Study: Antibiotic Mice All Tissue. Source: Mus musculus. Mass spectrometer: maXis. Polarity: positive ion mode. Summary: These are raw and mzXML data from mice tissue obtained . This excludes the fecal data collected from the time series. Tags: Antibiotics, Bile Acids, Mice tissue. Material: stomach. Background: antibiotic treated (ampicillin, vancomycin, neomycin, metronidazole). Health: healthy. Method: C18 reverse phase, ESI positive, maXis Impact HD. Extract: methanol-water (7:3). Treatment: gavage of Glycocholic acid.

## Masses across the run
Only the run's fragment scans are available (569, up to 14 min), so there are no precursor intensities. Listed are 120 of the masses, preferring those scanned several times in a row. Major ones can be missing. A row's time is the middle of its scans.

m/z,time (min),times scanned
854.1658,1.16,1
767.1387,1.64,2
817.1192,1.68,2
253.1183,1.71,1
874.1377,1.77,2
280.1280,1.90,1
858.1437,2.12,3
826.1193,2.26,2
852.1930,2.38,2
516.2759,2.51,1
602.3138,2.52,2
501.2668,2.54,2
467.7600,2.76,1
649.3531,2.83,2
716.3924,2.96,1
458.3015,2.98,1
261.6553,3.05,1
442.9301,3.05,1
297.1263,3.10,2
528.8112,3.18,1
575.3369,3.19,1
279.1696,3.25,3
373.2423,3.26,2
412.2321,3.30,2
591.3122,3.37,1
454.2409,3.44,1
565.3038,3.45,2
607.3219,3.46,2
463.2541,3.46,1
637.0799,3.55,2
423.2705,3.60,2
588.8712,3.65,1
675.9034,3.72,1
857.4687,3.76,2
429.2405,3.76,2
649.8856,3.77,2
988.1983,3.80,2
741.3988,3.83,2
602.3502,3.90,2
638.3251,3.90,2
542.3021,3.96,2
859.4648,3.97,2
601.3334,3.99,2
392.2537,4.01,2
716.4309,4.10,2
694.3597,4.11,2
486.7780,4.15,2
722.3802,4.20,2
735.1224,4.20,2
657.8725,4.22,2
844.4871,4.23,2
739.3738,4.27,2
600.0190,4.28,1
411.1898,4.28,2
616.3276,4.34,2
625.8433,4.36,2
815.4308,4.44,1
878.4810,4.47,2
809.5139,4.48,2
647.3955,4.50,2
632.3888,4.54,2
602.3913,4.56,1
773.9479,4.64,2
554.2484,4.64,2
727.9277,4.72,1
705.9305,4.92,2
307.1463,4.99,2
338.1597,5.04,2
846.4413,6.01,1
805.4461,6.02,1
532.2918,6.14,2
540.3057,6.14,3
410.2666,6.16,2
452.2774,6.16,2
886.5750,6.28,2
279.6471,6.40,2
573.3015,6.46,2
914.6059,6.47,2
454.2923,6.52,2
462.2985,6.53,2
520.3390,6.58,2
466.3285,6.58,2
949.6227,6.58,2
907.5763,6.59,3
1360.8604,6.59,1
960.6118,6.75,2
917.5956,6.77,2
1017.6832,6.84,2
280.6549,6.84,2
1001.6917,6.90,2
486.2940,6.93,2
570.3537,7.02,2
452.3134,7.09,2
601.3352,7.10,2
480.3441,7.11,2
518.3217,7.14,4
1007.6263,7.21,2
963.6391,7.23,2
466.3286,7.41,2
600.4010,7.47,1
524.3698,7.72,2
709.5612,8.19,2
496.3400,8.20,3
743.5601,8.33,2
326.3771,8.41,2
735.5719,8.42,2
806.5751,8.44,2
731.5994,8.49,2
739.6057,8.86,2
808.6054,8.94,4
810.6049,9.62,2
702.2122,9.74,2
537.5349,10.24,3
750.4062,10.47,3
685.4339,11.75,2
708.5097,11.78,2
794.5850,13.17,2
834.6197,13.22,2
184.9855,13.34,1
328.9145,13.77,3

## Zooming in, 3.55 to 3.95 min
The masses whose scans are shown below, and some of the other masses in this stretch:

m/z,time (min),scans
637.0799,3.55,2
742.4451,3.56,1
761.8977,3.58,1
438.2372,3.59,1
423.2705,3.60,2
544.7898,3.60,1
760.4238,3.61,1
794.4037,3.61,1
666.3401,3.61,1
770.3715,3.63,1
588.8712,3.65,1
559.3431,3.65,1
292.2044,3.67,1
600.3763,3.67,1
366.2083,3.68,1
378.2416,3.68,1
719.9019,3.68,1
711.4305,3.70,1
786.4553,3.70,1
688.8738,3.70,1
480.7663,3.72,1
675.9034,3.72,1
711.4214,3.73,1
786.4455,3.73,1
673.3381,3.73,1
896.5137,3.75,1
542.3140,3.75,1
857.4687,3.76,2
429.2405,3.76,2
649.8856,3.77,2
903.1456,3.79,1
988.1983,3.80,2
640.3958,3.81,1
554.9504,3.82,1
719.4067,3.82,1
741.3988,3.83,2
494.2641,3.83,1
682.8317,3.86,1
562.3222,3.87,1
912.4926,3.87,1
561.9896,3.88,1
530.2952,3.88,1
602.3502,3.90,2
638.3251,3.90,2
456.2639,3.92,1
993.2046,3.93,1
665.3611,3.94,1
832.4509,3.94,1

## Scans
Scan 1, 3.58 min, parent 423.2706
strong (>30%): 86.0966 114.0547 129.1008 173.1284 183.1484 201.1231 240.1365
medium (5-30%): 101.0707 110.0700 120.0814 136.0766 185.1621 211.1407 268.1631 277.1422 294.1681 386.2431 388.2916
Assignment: By mass alone: 120.0814 C8H10N+, 114.0547 C5H8NO2+, 101.0707 C4H9N2O+, 86.0966 C5H12N+. No formula scored well. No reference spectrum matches.

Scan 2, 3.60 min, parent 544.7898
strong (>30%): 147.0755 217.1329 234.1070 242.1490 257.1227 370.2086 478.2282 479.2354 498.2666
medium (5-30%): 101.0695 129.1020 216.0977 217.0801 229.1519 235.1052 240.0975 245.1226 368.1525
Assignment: By mass alone: 147.0755 C5H11N2O3+, 101.0695 C4H9N2O+. No formula scored well. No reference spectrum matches.

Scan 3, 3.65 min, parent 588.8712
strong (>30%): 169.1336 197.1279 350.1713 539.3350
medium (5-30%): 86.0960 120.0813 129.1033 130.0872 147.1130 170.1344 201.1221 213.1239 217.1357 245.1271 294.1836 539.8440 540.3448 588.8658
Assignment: By mass alone: 169.1336 C9H17N2O+, 120.0813 C8H10N+, 86.0960 C5H12N+. No formula scored well. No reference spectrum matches.

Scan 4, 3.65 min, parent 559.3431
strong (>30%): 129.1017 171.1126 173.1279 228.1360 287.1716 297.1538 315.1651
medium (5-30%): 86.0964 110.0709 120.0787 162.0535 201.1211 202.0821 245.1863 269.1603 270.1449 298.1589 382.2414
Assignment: Likely formula C25H46N6O8 ([M+H]+, ion C25H47N6O8+).
Assigned peaks: m/z 315.1651 C13H23N4O5+; m/z 270.1449 C12H20N3O4+; m/z 245.1863 C12H25N2O3+; m/z 202.0821 C7H12N3O4+; m/z 173.1279 C8H17N2O2+; m/z 171.1126 C8H15N2O2+; m/z 162.0535 C9H8NO2+; m/z 129.1017 C6H13N2O+; m/z 110.0709 C5H8N3+; m/z 86.0964 C5H12N+

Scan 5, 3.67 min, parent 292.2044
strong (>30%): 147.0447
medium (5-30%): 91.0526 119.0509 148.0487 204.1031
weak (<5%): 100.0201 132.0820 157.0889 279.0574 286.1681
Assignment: Tentative composition C21H26N+. May be an in-source fragment. Much of the strong signal is not assigned to this ion.

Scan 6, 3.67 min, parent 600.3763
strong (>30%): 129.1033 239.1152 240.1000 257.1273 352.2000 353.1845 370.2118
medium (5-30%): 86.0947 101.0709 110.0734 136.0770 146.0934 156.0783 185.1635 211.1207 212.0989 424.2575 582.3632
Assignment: Precursor loses H2O to 582.3632. By mass alone: 101.0709 C4H9N2O+. No formula scored well. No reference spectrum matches.

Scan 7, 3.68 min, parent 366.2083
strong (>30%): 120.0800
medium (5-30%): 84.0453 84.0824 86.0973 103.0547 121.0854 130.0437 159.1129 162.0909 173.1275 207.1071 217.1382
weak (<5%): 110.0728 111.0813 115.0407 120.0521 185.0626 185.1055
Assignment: By mass alone: 120.0800 C8H10N+, 103.0547 C8H7+, 86.0973 C5H12N+. No formula scored well. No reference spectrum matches.

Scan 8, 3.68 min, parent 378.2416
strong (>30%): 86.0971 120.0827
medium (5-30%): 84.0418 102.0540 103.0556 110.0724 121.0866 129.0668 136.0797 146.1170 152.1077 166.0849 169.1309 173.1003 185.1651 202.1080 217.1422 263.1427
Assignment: By mass alone: 102.0540 C4H8NO2+, 86.0971 C5H12N+. Ranked ion formulas (unconfirmed): C17H36N3O4S+, score 0.08. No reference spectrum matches.

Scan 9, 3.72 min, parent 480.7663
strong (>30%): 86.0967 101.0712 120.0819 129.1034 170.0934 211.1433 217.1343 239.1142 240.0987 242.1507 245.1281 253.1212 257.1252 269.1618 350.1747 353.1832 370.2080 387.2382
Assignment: By mass alone: 101.0712 C4H9N2O+, 86.0967 C5H12N+. No formula scored well. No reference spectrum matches.

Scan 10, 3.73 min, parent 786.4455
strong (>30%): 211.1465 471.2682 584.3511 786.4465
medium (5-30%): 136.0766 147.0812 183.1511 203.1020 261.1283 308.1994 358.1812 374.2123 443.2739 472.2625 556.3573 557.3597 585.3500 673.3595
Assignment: No formula scored well. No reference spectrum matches.

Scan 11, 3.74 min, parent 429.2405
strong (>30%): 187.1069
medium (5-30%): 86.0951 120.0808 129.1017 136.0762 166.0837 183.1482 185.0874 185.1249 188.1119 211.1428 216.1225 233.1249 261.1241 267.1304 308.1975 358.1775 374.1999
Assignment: By mass alone: 136.0762 C8H10NO+, 120.0808 C8H10N+, 86.0951 C5H12N+. No formula scored well. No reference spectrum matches.

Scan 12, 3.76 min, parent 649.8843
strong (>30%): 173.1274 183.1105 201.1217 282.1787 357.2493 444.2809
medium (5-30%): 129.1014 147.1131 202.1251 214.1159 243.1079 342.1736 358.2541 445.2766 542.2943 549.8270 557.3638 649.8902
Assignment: No formula scored well. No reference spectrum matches.

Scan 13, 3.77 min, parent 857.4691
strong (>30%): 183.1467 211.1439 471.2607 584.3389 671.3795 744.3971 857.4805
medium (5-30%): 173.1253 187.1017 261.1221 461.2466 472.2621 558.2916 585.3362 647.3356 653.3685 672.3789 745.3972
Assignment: Tentative composition C42H65N8O11+.
Assigned peaks: m/z 857.4805 C42H65N8O11+ (precursor); m/z 744.3971 C41H54N5O8+; m/z 261.1221 C14H17N2O3+; m/z 211.1439 C11H19N2O2+

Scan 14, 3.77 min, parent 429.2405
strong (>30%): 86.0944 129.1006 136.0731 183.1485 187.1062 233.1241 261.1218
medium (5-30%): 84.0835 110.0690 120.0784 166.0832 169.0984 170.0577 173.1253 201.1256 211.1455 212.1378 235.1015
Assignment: No formula scored well. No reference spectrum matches.

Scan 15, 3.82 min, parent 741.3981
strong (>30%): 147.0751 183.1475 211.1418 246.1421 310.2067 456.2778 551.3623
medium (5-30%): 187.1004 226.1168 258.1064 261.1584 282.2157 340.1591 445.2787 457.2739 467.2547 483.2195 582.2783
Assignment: By mass alone: 147.0751 C5H11N2O3+. No formula scored well. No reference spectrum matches.

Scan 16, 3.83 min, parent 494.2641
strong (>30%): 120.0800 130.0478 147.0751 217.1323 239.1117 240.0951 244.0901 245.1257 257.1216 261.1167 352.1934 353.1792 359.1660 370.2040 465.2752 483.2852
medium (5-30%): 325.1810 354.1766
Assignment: By mass alone: 147.0751 C5H11N2O3+, 120.0800 C8H10N+. No formula scored well. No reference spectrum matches.

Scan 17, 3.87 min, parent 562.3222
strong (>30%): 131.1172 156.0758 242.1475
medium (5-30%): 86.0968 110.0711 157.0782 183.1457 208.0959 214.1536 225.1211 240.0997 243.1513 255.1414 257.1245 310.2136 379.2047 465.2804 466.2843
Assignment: By mass alone: 86.0968 C5H12N+. No formula scored well. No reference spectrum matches.

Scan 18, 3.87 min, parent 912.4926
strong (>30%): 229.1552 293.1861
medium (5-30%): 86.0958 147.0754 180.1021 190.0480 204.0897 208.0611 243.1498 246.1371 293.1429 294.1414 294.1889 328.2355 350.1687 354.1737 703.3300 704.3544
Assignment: By mass alone: 147.0754 C5H11N2O3+, 86.0958 C5H12N+. No formula scored well. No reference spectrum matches.

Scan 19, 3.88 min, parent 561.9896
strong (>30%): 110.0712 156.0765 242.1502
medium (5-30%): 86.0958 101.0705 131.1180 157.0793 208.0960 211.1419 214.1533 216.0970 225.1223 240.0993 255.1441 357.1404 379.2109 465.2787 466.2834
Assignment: By mass alone: 131.1180 C6H15N2O+, 101.0705 C4H9N2O+, 86.0958 C5H12N+. No formula scored well. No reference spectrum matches.

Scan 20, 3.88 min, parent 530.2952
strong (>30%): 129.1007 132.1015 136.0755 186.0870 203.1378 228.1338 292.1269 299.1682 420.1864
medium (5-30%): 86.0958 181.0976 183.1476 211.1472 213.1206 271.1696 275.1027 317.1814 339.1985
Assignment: By mass alone: 86.0958 C5H12N+. No formula scored well. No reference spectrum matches.

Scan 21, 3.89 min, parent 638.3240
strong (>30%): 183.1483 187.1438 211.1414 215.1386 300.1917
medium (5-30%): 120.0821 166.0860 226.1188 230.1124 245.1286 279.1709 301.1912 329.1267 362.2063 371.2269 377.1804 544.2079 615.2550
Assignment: C36H41FN7O3+ fits the precursor's mass; [M+H]+ of C36H40FN7O3. Structure not assigned.
Assigned peaks: m/z 377.1804 C21H23N5O2+•; m/z 371.2269 C23H30FNO2+•; m/z 230.1124 C10H12N7+; m/z 215.1386 C10H19N2O3+; m/z 211.1414 C9H17N5O+•; m/z 187.1438 C9H19N2O2+; m/z 183.1483 C10H19N2O+; m/z 120.0821 C5H11FNO+

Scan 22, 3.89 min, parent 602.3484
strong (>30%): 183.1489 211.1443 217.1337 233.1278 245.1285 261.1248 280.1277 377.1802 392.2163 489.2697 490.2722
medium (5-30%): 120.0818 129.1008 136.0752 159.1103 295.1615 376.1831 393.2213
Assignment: Tentative composition C31H48N5O7+.
Assigned peaks: m/z 392.2163 C20H30N3O5+; m/z 377.1802 C18H25N4O5+; m/z 280.1277 C13H18N3O4+; m/z 245.1285 C14H17N2O2+; m/z 233.1278 C13H17N2O2+; m/z 217.1337 C13H17N2O+; m/z 211.1443 C11H19N2O2+; m/z 183.1489 C10H19N2O+; m/z 136.0752 C8H10NO+; m/z 129.1008 C6H13N2O+

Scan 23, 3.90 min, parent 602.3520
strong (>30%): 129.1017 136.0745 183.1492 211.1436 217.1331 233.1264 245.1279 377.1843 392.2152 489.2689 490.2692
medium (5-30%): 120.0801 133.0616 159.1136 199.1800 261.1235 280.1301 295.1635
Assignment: Tentative composition C31H48N5O7+.
Assigned peaks: m/z 490.2692 C29H36N3O4+; m/z 489.2689 C25H37N4O6+; m/z 377.1843 C20H27NO6+•; m/z 295.1635 C15H23N2O4+; m/z 261.1235 C14H17N2O3+; m/z 245.1279 C14H17N2O2+; m/z 217.1331 C13H17N2O+; m/z 211.1436 C11H19N2O2+; m/z 199.1800 C11H23N2O+; m/z 183.1492 C10H19N2O+; m/z 136.0745 C8H10NO+; m/z 129.1017 C6H13N2O+; m/z 120.0801 C8H10N+

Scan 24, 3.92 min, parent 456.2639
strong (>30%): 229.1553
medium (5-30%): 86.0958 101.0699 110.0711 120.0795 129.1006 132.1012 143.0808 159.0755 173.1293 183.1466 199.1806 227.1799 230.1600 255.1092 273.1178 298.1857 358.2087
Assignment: By mass alone: 159.0755 C6H11N2O3+, 101.0699 C4H9N2O+, 86.0958 C5H12N+. No formula scored well. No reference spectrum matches.

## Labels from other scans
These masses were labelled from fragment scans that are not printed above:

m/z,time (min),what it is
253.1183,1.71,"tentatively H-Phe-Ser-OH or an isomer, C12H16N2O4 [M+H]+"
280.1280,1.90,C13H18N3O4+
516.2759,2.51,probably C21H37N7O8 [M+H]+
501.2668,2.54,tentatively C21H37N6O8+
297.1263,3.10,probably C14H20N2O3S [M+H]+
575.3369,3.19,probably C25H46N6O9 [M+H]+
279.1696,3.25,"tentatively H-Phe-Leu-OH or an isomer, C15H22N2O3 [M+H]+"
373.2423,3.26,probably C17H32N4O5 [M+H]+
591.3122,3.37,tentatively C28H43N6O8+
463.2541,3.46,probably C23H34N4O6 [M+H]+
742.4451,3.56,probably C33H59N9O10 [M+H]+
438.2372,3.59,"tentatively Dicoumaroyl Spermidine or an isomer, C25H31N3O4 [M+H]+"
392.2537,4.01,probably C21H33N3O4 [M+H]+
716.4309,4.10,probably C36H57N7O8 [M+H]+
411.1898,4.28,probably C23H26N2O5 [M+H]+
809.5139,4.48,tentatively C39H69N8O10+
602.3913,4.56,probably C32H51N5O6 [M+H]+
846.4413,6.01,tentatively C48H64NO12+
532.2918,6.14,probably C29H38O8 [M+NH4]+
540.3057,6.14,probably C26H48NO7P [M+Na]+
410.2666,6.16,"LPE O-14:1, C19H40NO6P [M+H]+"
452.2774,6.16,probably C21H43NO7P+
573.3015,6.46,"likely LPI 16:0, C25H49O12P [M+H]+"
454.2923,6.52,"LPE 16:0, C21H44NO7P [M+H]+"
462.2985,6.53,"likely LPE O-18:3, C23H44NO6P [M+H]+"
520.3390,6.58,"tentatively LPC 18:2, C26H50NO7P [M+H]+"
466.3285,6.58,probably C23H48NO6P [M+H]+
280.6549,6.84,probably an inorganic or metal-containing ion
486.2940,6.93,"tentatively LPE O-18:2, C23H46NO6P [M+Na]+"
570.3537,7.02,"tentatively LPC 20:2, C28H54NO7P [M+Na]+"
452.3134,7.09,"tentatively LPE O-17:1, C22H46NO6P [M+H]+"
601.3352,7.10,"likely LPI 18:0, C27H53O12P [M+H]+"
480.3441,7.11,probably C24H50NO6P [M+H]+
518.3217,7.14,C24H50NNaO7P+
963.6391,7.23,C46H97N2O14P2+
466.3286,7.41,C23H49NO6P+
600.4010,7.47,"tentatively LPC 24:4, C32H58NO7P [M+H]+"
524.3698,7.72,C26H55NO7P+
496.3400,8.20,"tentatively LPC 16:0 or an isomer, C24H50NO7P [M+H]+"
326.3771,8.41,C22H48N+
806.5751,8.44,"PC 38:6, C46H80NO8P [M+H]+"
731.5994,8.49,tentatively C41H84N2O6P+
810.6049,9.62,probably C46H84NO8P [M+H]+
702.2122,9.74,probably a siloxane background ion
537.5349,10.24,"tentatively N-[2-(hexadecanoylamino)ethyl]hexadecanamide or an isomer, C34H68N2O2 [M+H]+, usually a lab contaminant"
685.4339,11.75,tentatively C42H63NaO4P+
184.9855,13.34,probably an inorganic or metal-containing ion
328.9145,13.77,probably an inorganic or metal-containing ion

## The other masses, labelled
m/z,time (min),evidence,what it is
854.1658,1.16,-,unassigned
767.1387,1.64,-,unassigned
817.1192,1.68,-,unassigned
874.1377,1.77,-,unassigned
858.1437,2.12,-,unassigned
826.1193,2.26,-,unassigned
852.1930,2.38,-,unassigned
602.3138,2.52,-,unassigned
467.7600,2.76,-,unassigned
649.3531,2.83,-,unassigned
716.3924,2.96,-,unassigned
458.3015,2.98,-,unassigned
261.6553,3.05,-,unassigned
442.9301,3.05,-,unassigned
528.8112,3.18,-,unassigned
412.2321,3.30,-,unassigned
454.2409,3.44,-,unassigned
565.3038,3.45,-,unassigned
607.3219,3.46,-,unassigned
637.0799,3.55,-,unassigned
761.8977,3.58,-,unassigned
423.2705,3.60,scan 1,unassigned
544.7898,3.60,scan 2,unassigned
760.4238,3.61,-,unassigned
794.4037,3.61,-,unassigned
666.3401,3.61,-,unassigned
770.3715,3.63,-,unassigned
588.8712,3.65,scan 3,unassigned
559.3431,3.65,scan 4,probably C25H46N6O8 [M+H]+
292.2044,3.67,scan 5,tentatively C21H26N+ (the spectrum may be mixed)
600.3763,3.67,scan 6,unassigned
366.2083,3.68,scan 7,unassigned
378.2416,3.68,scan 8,unassigned
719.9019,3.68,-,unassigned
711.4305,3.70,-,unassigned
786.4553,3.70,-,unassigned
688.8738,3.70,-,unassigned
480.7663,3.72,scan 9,unassigned
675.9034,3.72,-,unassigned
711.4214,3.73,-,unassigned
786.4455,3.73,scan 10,unassigned
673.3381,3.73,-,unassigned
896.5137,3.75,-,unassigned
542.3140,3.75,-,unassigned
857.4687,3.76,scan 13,tentatively C42H65N8O11+
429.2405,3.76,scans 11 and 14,unassigned
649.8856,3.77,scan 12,unassigned
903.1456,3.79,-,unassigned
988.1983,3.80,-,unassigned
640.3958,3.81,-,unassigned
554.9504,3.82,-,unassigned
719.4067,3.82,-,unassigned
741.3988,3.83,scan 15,unassigned
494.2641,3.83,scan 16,unassigned
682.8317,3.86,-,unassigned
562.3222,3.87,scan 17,unassigned
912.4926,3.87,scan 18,unassigned
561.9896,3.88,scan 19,unassigned
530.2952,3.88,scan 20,unassigned
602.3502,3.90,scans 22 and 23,tentatively C31H48N5O7+
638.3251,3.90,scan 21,probably C36H40FN7O3 [M+H]+
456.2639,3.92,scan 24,unassigned
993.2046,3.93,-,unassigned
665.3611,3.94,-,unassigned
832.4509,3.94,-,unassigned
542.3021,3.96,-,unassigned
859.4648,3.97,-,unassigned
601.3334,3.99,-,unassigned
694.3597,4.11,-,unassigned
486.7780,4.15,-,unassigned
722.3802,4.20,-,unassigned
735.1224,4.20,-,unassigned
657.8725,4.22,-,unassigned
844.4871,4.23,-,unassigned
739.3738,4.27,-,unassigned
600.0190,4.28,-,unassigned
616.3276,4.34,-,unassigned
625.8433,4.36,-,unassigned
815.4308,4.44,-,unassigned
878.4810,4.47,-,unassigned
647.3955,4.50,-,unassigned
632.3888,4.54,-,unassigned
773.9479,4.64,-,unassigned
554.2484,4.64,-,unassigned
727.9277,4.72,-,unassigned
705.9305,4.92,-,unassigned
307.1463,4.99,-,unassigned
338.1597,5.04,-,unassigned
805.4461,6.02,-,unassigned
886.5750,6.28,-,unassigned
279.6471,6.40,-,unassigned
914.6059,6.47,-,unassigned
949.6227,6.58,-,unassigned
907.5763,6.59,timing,probably [2M+H]+ of the molecule that gives 454.2923 (LPE 16:0)
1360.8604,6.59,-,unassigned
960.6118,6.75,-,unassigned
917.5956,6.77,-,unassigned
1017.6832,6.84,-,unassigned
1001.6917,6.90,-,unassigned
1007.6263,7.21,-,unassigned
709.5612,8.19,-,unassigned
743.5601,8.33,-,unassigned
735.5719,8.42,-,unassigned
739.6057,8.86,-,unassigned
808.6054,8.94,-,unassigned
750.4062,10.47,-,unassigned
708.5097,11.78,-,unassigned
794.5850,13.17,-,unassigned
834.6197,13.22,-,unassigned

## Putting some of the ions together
- At 6.52 min, 2 masses probably come from one molecule, LPE 16:0 (C21H44NO7P): 454.2923 [M+H]+ and 907.5763 [2M+H]+.